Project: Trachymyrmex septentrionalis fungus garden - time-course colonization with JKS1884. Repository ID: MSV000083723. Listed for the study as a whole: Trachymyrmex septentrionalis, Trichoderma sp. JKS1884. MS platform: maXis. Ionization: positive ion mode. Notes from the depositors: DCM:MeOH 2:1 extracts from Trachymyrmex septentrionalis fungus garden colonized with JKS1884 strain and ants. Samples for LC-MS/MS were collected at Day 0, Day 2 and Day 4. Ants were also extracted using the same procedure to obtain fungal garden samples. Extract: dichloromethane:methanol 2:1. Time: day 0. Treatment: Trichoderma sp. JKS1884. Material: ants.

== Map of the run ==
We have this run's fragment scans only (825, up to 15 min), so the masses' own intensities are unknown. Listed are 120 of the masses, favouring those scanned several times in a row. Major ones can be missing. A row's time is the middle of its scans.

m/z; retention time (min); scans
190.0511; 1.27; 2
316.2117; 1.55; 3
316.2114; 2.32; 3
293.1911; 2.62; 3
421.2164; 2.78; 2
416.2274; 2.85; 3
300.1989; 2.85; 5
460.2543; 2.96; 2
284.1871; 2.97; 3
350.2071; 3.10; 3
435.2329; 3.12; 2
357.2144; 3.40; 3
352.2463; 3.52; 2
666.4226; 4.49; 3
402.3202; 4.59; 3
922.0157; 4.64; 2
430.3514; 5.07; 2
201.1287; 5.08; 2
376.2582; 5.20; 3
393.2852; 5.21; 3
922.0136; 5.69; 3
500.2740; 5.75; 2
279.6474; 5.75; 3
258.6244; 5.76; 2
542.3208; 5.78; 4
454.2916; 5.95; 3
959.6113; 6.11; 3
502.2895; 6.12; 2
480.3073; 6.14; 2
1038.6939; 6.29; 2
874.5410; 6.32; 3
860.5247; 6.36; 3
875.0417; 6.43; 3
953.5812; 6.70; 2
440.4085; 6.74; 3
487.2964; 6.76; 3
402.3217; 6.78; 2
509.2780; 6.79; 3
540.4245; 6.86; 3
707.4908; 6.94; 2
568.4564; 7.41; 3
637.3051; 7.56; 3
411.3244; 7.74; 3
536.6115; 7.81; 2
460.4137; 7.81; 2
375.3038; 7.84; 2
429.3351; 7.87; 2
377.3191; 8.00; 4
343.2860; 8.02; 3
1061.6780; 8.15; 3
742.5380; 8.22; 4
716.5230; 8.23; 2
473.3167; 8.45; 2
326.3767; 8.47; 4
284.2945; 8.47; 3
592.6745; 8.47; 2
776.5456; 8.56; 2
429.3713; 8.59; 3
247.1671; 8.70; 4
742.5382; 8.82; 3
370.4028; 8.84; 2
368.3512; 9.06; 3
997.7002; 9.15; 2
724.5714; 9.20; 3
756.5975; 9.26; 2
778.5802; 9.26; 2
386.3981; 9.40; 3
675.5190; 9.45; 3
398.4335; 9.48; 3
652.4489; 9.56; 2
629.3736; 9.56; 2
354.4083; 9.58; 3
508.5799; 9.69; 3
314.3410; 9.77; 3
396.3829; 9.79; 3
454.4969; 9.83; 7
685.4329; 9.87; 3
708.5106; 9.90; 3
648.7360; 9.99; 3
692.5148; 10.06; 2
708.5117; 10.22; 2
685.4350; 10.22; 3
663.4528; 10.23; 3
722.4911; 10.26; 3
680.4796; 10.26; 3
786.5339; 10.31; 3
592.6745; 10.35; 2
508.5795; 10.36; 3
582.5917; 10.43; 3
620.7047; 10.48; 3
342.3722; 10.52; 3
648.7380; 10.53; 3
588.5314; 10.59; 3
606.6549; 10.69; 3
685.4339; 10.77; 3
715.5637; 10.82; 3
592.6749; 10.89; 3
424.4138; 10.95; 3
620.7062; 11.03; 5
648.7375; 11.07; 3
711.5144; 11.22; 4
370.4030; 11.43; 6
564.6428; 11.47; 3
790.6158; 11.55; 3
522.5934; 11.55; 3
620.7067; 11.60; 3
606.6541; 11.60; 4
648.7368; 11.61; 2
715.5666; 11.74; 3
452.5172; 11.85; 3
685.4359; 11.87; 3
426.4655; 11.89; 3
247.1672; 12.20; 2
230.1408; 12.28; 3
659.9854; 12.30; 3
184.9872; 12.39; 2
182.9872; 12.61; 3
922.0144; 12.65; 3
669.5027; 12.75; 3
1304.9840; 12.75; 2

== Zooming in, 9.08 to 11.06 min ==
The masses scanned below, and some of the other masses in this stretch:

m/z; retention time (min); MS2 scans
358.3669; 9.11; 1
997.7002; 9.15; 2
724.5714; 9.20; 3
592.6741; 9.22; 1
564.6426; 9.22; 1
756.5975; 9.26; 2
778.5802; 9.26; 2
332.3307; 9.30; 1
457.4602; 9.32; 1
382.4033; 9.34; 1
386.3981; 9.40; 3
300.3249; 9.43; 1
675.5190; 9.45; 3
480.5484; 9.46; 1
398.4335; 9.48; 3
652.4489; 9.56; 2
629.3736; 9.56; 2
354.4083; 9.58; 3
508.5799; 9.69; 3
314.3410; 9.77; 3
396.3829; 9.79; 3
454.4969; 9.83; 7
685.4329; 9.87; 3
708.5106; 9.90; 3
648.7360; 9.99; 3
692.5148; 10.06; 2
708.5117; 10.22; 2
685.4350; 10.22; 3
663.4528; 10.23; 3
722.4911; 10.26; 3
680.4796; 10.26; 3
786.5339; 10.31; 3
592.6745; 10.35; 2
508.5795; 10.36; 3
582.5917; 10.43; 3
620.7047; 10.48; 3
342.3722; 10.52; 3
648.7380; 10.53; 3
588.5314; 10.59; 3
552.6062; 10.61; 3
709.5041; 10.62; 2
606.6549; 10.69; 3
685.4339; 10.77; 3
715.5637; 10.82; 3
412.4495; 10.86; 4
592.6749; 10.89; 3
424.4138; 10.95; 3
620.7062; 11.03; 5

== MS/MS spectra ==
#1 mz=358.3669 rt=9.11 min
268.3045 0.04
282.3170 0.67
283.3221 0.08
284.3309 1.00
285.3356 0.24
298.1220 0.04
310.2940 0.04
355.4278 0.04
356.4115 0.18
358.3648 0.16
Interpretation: Ion formula C22H48NO2+; adduct and structure open. This scan alone may not settle the call.

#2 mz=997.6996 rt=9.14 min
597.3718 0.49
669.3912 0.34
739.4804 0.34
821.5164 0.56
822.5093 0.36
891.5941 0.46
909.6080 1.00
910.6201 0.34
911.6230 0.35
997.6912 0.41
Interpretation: Ion formula probably C61H99NaO7P+. This ion alone may not settle the call.

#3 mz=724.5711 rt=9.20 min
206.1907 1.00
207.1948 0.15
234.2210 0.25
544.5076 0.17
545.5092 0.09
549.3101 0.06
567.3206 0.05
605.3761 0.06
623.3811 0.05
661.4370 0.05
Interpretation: Assigned product ions: 545.5092 C40H65+, 206.1907 C14H24N+. A weak lead: HexCer 36:3;O2, C42H77NO8, [M+H]+.

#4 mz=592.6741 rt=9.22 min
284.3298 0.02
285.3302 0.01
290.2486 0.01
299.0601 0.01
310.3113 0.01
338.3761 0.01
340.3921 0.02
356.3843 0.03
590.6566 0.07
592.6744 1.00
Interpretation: Ion formula C41H86N+; adduct and structure open. This scan alone may not settle the call.

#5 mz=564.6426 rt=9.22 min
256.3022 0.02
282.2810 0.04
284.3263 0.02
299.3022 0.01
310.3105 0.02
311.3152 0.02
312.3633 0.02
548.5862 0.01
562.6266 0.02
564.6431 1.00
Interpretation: Ion formula probably C39H82N+. This scan alone may not settle the call.

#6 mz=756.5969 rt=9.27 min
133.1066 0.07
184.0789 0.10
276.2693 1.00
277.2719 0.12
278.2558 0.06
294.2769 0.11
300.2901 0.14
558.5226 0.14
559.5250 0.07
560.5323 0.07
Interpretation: Ion formula probably C43H82NO9+. This ion alone may not settle the call.

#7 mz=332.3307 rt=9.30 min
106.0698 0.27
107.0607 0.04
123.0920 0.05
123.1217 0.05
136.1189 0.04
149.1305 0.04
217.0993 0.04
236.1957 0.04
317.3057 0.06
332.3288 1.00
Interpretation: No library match. Formula: undetermined. Low-mass fragments fit 123.0920 C7H11N2+, 107.0607 C6H7N2+.

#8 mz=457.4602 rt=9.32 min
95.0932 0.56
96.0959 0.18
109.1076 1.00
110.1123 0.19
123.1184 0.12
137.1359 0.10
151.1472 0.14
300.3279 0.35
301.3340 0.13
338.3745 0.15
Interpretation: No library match. Formula: undetermined. Low-mass fragments fit 123.1184 C9H15+.

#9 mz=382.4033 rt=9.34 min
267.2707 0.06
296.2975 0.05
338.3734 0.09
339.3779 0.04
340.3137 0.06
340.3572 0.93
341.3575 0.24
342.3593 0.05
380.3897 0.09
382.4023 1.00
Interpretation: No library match. Candidate ion formulas, none certain: C25H52NO+, score 0.54. If right, neutral C25H51NO, [M+H]+. Under C25H52NO+: fragments: 340.3572 C22H46NO+, 296.2975 C19H38NO+, 267.2707 C18H35O+. Losses from the precursor: C3H6 to 340.3572.

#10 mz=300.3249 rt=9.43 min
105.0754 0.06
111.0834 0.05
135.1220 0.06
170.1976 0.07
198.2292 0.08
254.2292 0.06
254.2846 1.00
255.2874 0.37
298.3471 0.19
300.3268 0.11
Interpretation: Likely formula C19H41NO ([M+H]+, ion C19H42NO+). This scan alone may not settle the call.

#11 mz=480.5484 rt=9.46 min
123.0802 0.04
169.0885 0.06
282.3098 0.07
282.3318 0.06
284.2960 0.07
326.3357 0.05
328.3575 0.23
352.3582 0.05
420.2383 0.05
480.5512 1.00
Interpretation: Ion formula probably C33H70N+. This scan alone may not settle the call.

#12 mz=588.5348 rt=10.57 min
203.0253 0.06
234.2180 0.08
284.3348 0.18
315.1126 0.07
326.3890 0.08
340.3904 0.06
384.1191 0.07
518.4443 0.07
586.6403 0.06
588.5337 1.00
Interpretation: Ion formula probably C38H70NO3+.

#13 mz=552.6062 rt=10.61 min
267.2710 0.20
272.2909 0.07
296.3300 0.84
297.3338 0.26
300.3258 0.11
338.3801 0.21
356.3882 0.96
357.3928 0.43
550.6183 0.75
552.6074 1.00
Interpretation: Fragments: 356.3882 C23H50NO+, 338.3801 C23H48N+, 300.3258 C19H42NO+, 267.2710 C18H35O+. Ion formula probably C37H78NO+.

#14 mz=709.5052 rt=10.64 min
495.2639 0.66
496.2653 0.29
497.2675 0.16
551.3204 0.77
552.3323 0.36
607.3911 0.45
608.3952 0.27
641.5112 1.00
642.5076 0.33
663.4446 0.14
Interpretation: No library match. Formula: undetermined.

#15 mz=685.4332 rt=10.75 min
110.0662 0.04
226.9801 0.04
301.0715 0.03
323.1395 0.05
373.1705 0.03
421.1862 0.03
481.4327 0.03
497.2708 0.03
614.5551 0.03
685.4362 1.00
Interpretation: Likely siloxane background ion. This scan alone may not settle the call.

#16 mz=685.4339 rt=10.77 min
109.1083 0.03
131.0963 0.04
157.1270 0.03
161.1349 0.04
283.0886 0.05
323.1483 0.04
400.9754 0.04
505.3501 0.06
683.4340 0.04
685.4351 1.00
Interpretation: Likely siloxane background ion. This scan alone may not settle the call.

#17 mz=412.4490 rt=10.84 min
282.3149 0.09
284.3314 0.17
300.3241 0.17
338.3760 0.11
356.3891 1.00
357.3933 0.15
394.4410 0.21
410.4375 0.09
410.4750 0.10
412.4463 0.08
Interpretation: Ion formula probably C27H58NO+. This scan alone may not settle the call.

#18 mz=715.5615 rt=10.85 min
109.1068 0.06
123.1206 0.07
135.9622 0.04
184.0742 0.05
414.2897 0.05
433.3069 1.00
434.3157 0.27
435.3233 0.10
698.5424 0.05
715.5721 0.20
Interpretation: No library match. Candidate ion formulas, none certain: C43H75N2O6+, score 0.13.

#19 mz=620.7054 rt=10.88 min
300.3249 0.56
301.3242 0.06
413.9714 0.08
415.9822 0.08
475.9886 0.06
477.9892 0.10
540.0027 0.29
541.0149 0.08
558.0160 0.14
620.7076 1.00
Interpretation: Likely inorganic or metal-containing ion. This scan alone may not settle the call.

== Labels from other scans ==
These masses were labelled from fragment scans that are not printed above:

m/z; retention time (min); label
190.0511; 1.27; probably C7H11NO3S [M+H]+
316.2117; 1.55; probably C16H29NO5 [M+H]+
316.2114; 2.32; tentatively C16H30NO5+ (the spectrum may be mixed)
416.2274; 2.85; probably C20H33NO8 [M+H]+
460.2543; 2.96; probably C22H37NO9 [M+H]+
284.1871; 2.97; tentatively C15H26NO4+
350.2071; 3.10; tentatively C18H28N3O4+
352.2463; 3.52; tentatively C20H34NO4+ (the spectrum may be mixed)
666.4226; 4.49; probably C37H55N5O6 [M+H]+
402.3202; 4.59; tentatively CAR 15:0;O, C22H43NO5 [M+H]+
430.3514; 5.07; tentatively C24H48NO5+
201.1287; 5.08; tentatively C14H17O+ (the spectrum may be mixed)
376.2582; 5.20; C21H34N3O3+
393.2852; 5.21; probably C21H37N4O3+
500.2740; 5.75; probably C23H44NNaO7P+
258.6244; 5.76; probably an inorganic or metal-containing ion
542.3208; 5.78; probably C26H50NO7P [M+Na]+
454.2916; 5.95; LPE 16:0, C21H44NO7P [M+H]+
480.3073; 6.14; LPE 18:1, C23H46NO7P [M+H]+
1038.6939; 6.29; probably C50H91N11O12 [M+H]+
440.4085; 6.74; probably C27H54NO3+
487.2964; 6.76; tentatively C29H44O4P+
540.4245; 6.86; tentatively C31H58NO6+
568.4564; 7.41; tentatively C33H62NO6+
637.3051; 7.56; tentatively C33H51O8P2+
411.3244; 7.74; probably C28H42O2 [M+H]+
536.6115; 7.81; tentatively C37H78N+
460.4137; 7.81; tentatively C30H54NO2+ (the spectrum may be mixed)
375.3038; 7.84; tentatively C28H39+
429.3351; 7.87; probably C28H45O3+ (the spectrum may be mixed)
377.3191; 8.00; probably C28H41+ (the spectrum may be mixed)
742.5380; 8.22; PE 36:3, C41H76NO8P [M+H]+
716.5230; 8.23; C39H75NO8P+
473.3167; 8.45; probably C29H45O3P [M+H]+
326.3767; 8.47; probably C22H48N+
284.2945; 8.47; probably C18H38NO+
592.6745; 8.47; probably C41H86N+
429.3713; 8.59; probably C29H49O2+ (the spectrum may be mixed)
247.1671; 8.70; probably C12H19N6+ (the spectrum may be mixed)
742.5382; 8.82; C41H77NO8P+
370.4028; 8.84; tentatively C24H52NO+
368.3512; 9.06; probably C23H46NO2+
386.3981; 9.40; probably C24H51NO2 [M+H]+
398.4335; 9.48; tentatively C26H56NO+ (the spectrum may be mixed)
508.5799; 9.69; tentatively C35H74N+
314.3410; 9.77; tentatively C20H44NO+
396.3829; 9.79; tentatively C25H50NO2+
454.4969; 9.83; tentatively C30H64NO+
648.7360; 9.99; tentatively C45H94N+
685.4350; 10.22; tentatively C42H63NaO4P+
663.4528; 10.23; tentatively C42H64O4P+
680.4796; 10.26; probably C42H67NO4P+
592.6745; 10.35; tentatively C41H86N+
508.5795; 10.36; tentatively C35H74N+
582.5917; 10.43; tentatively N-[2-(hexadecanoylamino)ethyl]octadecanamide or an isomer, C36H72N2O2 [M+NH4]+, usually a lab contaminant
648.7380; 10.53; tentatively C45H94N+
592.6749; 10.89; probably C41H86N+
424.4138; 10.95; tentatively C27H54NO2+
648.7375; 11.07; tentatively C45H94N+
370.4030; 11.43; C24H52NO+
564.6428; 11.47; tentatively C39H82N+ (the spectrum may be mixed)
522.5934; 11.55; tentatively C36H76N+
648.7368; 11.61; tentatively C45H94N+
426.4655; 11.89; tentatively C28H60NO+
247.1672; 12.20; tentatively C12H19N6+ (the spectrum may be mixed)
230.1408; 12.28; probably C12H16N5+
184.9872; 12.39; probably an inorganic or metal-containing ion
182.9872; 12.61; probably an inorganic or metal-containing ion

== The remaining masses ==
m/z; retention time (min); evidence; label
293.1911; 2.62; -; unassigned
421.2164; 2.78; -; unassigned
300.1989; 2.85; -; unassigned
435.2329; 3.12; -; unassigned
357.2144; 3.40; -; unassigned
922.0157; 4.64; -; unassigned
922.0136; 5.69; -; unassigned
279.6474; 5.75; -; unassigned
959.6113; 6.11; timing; probably [2M+H]+ of the molecule that gives 480.3073 (LPE 18:1)
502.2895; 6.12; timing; probably [M+Na]+ of the molecule that gives 480.3073 (LPE 18:1)
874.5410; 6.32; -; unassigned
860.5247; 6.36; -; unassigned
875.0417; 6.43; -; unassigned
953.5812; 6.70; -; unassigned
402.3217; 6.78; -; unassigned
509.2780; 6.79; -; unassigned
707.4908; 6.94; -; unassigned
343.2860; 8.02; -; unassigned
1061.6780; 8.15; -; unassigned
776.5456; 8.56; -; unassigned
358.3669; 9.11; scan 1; probably C22H48NO2+
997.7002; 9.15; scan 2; tentatively C61H99NaO7P+
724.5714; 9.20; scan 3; tentatively HexCer 36:3;O2, C42H77NO8 [M+H]+
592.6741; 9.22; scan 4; probably C41H86N+
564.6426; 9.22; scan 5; tentatively C39H82N+
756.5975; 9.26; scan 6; tentatively C43H82NO9+
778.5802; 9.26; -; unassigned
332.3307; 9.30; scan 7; unassigned
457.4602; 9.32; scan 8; unassigned
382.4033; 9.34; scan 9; unassigned
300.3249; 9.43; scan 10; probably C19H41NO [M+H]+
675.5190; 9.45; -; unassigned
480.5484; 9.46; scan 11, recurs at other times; tentatively C33H70N+ (perhaps background, or a peak's tail)
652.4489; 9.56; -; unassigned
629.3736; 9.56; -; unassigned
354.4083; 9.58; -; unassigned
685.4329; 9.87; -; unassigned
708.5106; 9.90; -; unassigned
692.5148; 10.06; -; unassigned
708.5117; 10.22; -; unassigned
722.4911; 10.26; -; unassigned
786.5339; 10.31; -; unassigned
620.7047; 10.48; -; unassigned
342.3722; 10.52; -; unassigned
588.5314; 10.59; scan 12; tentatively C38H70NO3+
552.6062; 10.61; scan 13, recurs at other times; tentatively C37H78NO+ (perhaps background, or a peak's tail)
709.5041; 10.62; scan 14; unassigned
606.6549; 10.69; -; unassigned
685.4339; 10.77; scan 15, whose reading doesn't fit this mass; unassigned
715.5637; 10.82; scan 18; unassigned
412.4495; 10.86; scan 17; tentatively C27H58NO+
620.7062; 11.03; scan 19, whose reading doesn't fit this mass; unassigned
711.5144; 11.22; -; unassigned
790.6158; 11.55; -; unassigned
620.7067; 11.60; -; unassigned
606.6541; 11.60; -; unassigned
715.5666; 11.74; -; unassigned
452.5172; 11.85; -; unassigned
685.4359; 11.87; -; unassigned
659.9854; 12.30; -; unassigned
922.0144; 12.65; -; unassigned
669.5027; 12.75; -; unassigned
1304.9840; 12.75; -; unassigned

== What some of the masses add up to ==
- At 6.14 min, 3 masses probably come from one molecule, LPE 18:1 (C23H46NO7P): 480.3073 [M+H]+, 502.2895 [M+Na]+ and 959.6113 [2M+H]+.